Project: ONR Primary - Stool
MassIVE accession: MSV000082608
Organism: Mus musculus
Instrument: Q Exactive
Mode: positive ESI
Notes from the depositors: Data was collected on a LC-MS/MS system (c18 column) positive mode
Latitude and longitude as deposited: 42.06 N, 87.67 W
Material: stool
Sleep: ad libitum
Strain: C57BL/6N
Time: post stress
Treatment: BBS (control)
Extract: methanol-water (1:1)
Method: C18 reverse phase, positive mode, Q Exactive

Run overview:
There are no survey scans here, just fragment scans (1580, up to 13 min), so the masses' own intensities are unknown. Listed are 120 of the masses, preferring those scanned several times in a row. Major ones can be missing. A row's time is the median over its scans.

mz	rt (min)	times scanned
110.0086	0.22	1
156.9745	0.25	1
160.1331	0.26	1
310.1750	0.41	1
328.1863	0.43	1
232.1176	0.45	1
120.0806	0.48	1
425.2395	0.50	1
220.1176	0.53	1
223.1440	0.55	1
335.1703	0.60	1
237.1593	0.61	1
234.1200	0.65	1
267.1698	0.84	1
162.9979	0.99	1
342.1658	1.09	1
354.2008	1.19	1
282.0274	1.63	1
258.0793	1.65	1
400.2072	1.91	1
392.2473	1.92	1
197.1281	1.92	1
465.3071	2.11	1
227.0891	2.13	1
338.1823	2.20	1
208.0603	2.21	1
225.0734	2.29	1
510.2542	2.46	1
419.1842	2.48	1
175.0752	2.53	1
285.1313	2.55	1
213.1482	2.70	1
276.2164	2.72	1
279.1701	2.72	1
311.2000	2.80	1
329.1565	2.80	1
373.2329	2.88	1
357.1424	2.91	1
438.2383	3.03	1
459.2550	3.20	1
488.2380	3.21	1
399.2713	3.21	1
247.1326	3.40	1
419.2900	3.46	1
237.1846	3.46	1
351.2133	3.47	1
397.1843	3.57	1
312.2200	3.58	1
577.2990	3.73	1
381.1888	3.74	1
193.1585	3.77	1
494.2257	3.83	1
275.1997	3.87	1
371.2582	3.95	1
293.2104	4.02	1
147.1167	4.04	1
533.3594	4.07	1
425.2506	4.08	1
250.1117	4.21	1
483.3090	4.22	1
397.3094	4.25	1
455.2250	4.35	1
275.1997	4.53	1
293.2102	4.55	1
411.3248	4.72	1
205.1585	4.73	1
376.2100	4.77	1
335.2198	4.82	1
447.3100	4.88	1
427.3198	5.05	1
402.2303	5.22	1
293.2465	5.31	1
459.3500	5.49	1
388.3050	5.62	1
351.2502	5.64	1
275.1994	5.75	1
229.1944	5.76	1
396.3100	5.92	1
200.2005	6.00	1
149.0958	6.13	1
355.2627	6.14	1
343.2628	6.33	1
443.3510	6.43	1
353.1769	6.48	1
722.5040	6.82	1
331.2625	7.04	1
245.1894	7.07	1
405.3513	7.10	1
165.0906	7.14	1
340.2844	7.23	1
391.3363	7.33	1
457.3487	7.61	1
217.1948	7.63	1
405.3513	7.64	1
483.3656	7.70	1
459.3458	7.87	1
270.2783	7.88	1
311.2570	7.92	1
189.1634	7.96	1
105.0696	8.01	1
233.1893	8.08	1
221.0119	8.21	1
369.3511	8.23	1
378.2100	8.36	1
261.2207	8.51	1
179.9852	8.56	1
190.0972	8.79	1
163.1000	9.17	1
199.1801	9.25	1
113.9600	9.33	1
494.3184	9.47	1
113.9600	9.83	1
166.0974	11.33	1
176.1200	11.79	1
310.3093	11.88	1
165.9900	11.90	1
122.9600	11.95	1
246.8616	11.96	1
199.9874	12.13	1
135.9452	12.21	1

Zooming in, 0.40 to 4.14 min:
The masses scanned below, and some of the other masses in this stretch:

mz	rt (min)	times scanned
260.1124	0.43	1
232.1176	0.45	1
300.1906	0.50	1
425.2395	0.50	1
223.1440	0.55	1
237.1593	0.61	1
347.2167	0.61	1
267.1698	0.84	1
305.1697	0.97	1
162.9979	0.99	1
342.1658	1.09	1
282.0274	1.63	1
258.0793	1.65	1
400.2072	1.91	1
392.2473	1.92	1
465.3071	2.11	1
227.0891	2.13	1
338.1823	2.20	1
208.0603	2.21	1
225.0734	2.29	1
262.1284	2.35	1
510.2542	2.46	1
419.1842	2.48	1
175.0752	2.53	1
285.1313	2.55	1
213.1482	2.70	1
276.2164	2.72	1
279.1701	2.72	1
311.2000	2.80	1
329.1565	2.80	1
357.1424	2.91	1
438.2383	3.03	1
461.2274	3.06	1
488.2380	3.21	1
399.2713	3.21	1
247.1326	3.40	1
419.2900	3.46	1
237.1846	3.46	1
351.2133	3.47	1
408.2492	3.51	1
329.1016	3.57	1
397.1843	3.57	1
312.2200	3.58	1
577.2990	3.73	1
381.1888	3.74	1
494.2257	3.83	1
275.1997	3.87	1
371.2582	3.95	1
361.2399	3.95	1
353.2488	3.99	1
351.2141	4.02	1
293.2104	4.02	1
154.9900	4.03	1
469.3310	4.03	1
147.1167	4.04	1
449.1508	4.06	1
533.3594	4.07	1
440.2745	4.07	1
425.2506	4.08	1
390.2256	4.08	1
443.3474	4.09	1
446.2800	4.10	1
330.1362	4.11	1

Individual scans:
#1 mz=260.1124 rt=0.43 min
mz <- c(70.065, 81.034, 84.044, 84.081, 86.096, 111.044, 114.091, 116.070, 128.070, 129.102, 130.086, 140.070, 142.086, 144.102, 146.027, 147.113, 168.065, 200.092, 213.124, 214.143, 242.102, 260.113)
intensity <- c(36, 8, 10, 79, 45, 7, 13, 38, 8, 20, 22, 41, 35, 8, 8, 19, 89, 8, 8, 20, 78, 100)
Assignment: Likely formula C11H17NO6 ([M+H]+, ion C11H18NO6+).
Fragment ions: 70.065 C4H8N+; 81.034 C5H5O+; 84.044 C4H6NO+; 84.081 C5H10N+; 86.096 C5H12N+; 111.044 C6H7O2+; 114.091 C6H12NO+; 116.070 C5H10NO2+; 128.070 C6H10NO2+; 130.086 C6H12NO2+; 140.070 C7H10NO2+; 142.086 C7H12NO2+; 144.102 C7H14NO2+; 168.065 C8H10NO3+ (C3H8O3 lost); 200.092 C9H14NO4+ (C2H4O2 lost); 242.102 C11H16NO5+ (H2O lost); 260.113 C11H18NO6+ (precursor)

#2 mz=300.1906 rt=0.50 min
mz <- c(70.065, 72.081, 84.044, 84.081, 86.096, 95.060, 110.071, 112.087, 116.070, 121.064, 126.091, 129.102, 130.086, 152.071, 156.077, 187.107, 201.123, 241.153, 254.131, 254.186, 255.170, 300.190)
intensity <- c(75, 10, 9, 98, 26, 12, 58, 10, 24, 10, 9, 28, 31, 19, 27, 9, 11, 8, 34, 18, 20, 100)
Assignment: Best ion formula, uncertain: C14H26N3O4+.
Fragment ions: 70.065 C4H8N+; 72.081 C4H10N+; 84.044 C4H6NO+; 84.081 C5H10N+; 86.096 C5H12N+; 95.060 C5H7N2+; 110.071 C5H8N3+; 112.087 C5H10N3+; 116.070 C5H10NO2+; 121.064 C8H9O+; 126.091 C7H12NO+; 129.102 C6H13N2O+; 130.086 C6H12NO2+; 152.071 C8H10NO2+; 156.077 C6H10N3O2+; 187.107 C8H15N2O3+; 201.123 C9H17N2O3+ (C5H9NO lost); 254.186 C13H24N3O2+ (CH2O2 lost); 255.170 C13H23N2O3+ (CH3NO lost); 300.190 C14H26N3O4+ (precursor)

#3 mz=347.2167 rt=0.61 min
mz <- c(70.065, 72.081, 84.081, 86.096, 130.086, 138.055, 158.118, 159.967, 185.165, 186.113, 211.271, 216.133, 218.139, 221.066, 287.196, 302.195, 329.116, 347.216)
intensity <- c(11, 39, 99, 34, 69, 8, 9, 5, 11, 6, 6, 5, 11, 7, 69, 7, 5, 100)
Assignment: Likely formula C16H30N2O6 ([M+H]+, ion C16H31N2O6+). Likely class: Carboxylic acids and derivatives.
Fragment ions: 70.065 C4H8N+; 72.081 C4H10N+; 84.081 C5H10N+; 86.096 C5H12N+; 130.086 C6H12NO2+; 138.055 C7H8NO2+; 158.118 C8H16NO2+; 185.165 C10H21N2O+; 186.113 C9H16NO3+; 218.139 C10H20NO4+; 287.196 C14H27N2O4+ (C2H4O2 lost); 302.195 C15H28NO5+ (CH3NO lost); 347.216 C16H31N2O6+ (precursor)

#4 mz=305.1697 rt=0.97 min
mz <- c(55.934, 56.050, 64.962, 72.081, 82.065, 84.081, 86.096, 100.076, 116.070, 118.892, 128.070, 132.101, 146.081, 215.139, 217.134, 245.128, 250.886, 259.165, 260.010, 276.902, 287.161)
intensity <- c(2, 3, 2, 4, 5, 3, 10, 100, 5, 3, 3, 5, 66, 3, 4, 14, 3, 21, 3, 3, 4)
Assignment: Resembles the [M+H]+ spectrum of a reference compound (CC(NC(C(=O)O)C(C)O)C(=O)O, m/z 192.0866); the precursor differs by +C6H11NO. That gives C13H24N2O6 ([M+H]+). The scaffold is a hypothesis.
Fragment ions: 56.050 C3H6N+; 82.065 C5H8N+; 84.081 C5H10N+; 100.076 C5H10NO+; 128.070 C6H10NO2+; 146.081 C6H12NO3+; 215.139 C10H19N2O3+ (C3H6O3 lost); 259.165 C12H23N2O4+ (CH2O2 lost)

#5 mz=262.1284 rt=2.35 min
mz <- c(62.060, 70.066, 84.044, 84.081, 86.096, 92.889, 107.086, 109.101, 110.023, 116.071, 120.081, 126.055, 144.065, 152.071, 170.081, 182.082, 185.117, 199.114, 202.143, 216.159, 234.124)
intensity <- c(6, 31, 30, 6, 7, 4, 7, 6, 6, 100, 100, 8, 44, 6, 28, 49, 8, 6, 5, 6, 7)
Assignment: Best ion formula, uncertain: C11H20NO6+. This ion alone may not settle the call.
Fragment ions: 62.060 C2H8NO+; 70.066 C4H8N+; 84.044 C4H6NO+; 84.081 C5H10N+; 86.096 C5H12N+; 107.086 C8H11+; 109.101 C8H13+; 110.023 C5H4NO2+; 116.071 C5H10NO2+; 120.081 C8H10N+; 126.055 C6H8NO2+; 144.065 C6H10NO3+; 152.071 C8H10NO2+; 170.081 C8H12NO3+ (C3H8O3 lost); 182.082 C9H12NO3+; 185.117 C10H17O3+ (CH3NO3 lost)

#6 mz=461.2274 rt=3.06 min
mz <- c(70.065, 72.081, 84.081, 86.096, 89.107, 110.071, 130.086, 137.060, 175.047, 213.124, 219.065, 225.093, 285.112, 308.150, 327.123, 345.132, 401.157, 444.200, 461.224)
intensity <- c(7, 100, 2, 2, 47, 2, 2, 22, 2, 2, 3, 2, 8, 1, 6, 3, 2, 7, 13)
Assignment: Best ion formula, uncertain: C24H33N2O7+. This ion alone may not settle the call.
Fragment ions: 70.065 C4H8N+; 72.081 C4H10N+; 89.107 C4H13N2+; 137.060 C8H9O2+; 285.112 C17H17O4+; 327.123 C19H19O5+; 444.200 C24H30NO7+ (NH3 lost); 461.224 C24H33N2O7+ (precursor)

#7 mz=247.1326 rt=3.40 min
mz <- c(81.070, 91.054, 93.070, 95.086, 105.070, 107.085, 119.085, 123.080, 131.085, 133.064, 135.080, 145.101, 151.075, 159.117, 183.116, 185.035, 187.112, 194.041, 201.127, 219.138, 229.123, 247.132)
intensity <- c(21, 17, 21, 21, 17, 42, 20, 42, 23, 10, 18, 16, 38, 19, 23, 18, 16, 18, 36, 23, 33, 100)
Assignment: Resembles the [M+H-H2O]+ spectrum of 9a-hydroxy-3,4a,5-trimethyl-5,6,7,8,8a,9-hexahydro-4H-benzo[f][1]benzofuran-2-one (CC1=C2CC3(C)C(C)CCCC3CC2(O)OC1=O, m/z 233.1536); the precursor differs by +O -H2. That gives C15H19O3+. Treat the relationship as a lead only.
Fragment ions: 81.070 C6H9+; 91.054 C7H7+; 93.070 C7H9+; 95.086 C7H11+; 105.070 C8H9+; 107.085 C8H11+; 119.085 C9H11+; 123.080 C8H11O+; 131.085 C10H11+; 133.064 C9H9O+; 135.080 C9H11O+; 145.101 C11H13+; 151.075 C9H11O2+ (C6H8O lost); 159.117 C12H15+ (C3H4O3 lost); 187.112 C13H15O+ (C2H4O2 lost); 201.127 C14H17O+ (CH2O2 lost); 219.138 C14H19O2+ (CO lost); 247.132 C15H19O3+ (precursor)

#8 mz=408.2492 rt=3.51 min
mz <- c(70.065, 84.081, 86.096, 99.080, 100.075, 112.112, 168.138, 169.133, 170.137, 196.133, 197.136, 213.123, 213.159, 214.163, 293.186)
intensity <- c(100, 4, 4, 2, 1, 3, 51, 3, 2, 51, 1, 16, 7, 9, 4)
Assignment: Likely formula C21H33N3O5 ([M+H]+, ion C21H34N3O5+).
Fragment ions: 70.065 C4H8N+; 86.096 C5H12N+; 168.138 C10H18NO+; 196.133 C11H18NO2+; 213.123 C10H17N2O3+; 213.159 C11H21N2O2+; 293.186 C16H25N2O3+
Chance of each structure for C21H33N3O5 [M+H]+: 20% CC(C)CCC(=O)N1CCCC1C(=O)N1CCCC1C(=O)N1CCCC1C(=O)O (in silico); 80% none of these

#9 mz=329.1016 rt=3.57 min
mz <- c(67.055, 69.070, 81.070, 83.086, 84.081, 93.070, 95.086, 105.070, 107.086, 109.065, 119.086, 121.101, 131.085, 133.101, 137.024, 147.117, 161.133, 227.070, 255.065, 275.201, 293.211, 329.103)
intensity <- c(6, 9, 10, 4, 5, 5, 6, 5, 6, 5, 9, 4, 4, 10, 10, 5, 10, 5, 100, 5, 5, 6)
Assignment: Likely formula C18H16O6 ([M+H]+, ion C18H17O6+).
Fragment ions: 67.055 C5H7+; 69.070 C5H9+; 81.070 C6H9+; 83.086 C6H11+; 93.070 C7H9+; 95.086 C7H11+; 105.070 C8H9+; 107.086 C8H11+; 109.065 C7H9O+; 119.086 C9H11+; 131.085 C10H11+; 133.101 C10H13+; 137.024 C7H5O3+; 227.070 C14H11O3+; 255.065 C15H11O4+ (C3H6O2 lost); 329.103 C18H17O6+ (precursor)
Chance of each structure for C18H16O6 [M+H]+: 14% 7-(2,3-dihydroxypropoxy)-3-(4-hydroxyphenyl)chromen-4-one, O=c1c(-c2ccc(O)cc2)coc2cc(OCC(O)CO)ccc12; 86% none of these

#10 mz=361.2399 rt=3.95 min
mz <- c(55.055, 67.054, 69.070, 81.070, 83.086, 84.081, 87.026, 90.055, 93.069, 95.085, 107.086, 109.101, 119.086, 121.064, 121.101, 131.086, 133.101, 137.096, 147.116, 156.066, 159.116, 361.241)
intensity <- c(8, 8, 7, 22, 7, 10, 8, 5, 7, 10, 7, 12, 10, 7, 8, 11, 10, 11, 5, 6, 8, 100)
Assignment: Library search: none. No formula scored well. Small ions: 159.116 C12H15+, 156.066 C7H10NO3+, 147.116 C11H15+, 137.096 C9H13O+, 133.101 C10H13+, 121.101 C9H13+, 119.086 C9H11+, 109.101 C8H13+, 107.086 C8H11+, 95.085 C7H11+, 93.069 C7H9+, 90.055 C3H8NO2+, 84.081 C5H10N+, 83.086 C6H11+, 81.070 C6H9+, 69.070 C5H9+, 67.054 C5H7+, 55.055 C4H7+. Possible markers: 84.081 (lysine or pipecolate immonium).

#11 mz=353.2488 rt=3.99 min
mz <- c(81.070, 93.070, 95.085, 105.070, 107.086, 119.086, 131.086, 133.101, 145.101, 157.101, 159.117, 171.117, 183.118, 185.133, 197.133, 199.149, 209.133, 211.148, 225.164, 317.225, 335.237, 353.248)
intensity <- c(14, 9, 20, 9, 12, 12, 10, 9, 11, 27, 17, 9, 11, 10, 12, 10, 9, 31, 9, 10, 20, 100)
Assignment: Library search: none. No formula scored well. Small ions: 171.117 C13H15+, 159.117 C12H15+, 157.101 C12H13+, 145.101 C11H13+, 133.101 C10H13+, 131.086 C10H11+, 119.086 C9H11+, 107.086 C8H11+, 105.070 C8H9+, 95.085 C7H11+, 93.070 C7H9+, 81.070 C6H9+.

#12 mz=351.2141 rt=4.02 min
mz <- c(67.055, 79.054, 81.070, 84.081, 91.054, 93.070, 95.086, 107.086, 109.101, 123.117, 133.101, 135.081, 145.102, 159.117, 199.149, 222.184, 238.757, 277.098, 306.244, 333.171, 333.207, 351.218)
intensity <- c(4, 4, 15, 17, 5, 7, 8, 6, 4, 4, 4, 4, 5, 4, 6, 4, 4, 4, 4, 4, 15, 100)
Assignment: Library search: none. No formula scored well. Small ions: 159.117 C12H15+, 145.102 C11H13+, 135.081 C9H11O+, 133.101 C10H13+, 123.117 C9H15+, 109.101 C8H13+, 107.086 C8H11+, 95.086 C7H11+, 93.070 C7H9+, 91.054 C7H7+, 84.081 C5H10N+, 81.070 C6H9+, 79.054 C6H7+. Possible markers: 91.054 (benzyl or tropylium), 84.081 (lysine or pipecolate immonium).

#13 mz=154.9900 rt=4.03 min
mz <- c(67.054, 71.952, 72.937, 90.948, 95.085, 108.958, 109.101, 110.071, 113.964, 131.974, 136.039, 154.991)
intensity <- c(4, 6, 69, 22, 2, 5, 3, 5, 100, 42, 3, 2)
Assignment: Likely inorganic or metal-containing ion.

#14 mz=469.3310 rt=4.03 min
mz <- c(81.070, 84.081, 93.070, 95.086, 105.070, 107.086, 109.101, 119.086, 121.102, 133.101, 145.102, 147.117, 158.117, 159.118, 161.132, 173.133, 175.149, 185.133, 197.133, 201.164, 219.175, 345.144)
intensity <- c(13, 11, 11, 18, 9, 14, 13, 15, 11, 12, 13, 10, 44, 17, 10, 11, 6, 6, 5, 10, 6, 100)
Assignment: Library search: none. No formula scored well. Small ions: 161.132 C12H17+, 158.117 C8H16NO2+, 147.117 C11H15+, 133.101 C10H13+, 121.102 C9H13+, 119.086 C9H11+, 109.101 C8H13+, 107.086 C8H11+, 105.070 C8H9+, 95.086 C7H11+, 93.070 C7H9+, 84.081 C5H10N+, 81.070 C6H9+.

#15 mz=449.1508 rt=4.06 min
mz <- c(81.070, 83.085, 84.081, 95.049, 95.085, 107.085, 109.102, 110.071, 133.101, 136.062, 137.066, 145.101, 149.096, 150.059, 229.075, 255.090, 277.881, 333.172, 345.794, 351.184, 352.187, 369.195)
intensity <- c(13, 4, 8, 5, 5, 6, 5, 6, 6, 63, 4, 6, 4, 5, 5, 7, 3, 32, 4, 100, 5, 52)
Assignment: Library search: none. No formula scored well. Mass differences fit SO3 to 369.195. Small ions: 145.101 C11H13+, 136.062 C5H6N5+, 133.101 C10H13+, 110.071 C5H8N3+, 107.085 C8H11+, 95.049 C6H7O+, 84.081 C5H10N+, 81.070 C6H9+. Possible markers: 136.062 (protonated adenine).

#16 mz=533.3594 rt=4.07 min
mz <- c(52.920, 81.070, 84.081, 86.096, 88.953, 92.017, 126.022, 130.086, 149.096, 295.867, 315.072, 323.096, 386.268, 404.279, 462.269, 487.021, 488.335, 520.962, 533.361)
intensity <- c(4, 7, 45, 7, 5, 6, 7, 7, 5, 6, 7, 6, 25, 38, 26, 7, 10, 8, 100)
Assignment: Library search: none. No formula scored well. Small ions: 149.096 C10H13O+, 130.086 C6H12NO2+, 86.096 C5H12N+, 84.081 C5H10N+, 81.070 C6H9+. Possible markers: 86.096 (leucine or isoleucine immonium), 84.081 (lysine or pipecolate immonium).

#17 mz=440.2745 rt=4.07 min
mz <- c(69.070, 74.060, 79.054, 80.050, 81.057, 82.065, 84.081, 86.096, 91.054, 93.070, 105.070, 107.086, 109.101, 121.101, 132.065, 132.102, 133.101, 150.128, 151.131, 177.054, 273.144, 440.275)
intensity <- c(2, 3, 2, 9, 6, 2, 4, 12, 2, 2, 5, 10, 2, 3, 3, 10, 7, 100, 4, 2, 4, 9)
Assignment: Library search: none. Candidate ion formulas, none certain: C22H38N3O6+, score 0.53. If right, neutral C22H37N3O6, [M+H]+. If C22H38N3O6+: assigned ions: 150.128 C10H16N+, 133.101 C10H13+, 132.102 C6H14NO2+, 107.086 C8H11+, 105.070 C8H9+, 86.096 C5H12N+, 80.050 C5H6N+.

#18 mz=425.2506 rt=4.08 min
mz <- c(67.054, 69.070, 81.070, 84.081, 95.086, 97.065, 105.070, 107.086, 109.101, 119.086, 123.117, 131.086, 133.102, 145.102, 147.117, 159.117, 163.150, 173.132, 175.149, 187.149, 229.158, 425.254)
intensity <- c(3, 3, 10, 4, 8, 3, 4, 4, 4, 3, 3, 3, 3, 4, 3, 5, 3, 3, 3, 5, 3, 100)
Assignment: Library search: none. No formula scored well. Small ions: 173.132 C13H17+, 159.117 C12H15+, 133.102 C10H13+, 131.086 C10H11+, 109.101 C8H13+, 107.086 C8H11+, 105.070 C8H9+, 97.065 C6H9O+, 95.086 C7H11+, 84.081 C5H10N+, 81.070 C6H9+, 69.070 C5H9+, 67.054 C5H7+. Possible markers: 84.081 (lysine or pipecolate immonium).

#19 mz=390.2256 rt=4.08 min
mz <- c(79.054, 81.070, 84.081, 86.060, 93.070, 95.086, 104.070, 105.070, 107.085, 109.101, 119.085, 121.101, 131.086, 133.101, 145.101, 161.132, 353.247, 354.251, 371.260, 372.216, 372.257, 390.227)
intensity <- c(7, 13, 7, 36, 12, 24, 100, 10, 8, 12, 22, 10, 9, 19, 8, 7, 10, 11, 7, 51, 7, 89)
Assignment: Best ion formula, uncertain: C20H33NNaO5+. This scan alone may not settle the call.
Fragment ions: 79.054 C6H7+; 81.070 C6H9+; 84.081 C5H10N+; 86.060 C4H8NO+; 93.070 C7H9+; 95.086 C7H11+; 104.070 C4H10NO2+; 105.070 C8H9+; 107.085 C8H11+; 109.101 C8H13+; 119.085 C9H11+; 121.101 C9H13+; 131.086 C10H11+; 133.101 C10H13+; 145.101 C11H13+; 161.132 C12H17+; 390.227 C20H33NNaO5+ (precursor)

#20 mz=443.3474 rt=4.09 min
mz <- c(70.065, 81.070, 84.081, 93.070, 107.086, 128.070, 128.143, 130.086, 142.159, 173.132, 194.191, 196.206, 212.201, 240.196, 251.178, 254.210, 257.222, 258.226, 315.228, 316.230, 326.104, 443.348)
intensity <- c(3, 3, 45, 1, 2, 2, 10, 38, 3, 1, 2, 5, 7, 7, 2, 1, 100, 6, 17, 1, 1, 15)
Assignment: Best ion formula, uncertain: C24H47N2O5+. This scan alone may not settle the call.
Fragment ions: 84.081 C5H10N+; 128.143 C8H18N+; 130.086 C6H12NO2+; 196.206 C13H26N+; 212.201 C13H26NO+; 240.196 C14H26NO2+; 257.222 C14H29N2O2+; 315.228 C16H31N2O4+; 443.348 C24H47N2O5+ (precursor)

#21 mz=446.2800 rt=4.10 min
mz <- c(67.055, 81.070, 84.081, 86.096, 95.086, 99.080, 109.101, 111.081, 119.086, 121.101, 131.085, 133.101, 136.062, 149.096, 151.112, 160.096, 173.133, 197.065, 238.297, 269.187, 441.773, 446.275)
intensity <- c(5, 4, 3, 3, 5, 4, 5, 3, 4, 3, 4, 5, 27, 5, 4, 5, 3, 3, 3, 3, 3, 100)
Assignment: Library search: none. No formula scored well. Small ions: 160.096 C7H14NO3+, 151.112 C10H15O+, 149.096 C10H13O+, 136.062 C5H6N5+, 133.101 C10H13+, 131.085 C10H11+, 121.101 C9H13+, 119.086 C9H11+, 111.081 C7H11O+, 109.101 C8H13+, 99.080 C6H11O+, 95.086 C7H11+, 86.096 C5H12N+, 84.081 C5H10N+, 81.070 C6H9+, 67.055 C5H7+. Possible markers: 136.062 (protonated adenine).

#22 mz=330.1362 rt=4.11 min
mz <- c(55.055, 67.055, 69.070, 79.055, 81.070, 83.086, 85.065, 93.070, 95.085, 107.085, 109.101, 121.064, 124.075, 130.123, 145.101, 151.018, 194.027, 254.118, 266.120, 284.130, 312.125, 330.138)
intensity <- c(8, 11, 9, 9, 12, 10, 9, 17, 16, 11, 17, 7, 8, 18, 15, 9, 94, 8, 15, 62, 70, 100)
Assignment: Best ion formula, uncertain: C15H24NO5S+.
Fragment ions: 55.055 C4H7+; 67.055 C5H7+; 69.070 C5H9+; 79.055 C6H7+; 81.070 C6H9+; 83.086 C6H11+; 85.065 C5H9O+; 93.070 C7H9+; 95.085 C7H11+; 107.085 C8H11+; 109.101 C8H13+; 121.064 C8H9O+; 124.075 C7H10NO+; 130.123 C7H16NO+; 145.101 C11H13+; 266.120 C14H20NO2S+ (CH2O2 + H2O lost); 284.130 C14H22NO3S+ (CH2O2 lost); 330.138 C15H24NO5S+ (precursor)
Chance of each structure for C15H23NO5S [M+H]+: 18% CCCCCCC1(C)SC(=O)C=C1OCC(=O)NCC(=O)O; 82% none of these

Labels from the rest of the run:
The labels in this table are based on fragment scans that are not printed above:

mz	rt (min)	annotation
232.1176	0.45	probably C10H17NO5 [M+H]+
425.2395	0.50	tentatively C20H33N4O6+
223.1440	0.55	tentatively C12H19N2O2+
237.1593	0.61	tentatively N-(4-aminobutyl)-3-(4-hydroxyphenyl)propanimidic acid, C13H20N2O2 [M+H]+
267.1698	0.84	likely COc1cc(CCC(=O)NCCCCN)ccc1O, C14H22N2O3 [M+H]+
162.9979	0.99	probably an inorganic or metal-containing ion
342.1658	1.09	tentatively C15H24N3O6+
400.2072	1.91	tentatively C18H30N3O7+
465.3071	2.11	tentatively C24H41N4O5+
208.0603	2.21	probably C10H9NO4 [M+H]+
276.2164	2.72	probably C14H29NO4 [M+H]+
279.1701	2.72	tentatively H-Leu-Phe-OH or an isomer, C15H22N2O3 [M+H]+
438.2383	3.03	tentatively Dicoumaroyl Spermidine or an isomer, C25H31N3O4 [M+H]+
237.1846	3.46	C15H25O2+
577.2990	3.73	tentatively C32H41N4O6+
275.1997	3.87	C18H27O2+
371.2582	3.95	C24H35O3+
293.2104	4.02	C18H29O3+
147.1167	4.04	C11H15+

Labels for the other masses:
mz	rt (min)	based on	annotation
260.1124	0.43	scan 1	probably C11H17NO6 [M+H]+
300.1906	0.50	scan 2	tentatively C14H26N3O4+
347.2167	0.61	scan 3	probably C16H30N2O6 [M+H]+
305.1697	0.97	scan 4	probably C13H24N2O6 [M+H]+
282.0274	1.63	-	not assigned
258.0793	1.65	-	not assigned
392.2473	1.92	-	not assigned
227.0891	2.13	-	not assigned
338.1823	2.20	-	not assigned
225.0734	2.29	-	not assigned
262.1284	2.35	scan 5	tentatively C11H20NO6+
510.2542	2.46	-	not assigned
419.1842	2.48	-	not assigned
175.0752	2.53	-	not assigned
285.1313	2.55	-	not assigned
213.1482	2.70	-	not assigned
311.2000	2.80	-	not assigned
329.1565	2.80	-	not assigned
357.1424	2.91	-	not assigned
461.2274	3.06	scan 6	tentatively C24H33N2O7+
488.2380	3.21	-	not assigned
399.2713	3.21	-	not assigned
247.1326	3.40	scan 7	C15H19O3+
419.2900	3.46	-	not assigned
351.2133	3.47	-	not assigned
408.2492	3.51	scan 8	probably C21H33N3O5 [M+H]+
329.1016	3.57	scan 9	probably C18H16O6 [M+H]+
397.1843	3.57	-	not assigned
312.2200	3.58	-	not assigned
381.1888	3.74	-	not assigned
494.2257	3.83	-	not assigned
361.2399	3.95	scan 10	not assigned
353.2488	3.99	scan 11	not assigned
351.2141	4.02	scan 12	not assigned
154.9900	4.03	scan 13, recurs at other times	probably an inorganic or metal-containing ion (perhaps background, or a peak's tail)
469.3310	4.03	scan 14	not assigned
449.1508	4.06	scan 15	not assigned
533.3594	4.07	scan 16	not assigned
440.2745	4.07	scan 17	not assigned
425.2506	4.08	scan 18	not assigned
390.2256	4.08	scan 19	tentatively C20H33NNaO5+
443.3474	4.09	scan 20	tentatively C24H47N2O5+
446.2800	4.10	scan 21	not assigned
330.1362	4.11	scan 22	tentatively C15H24NO5S+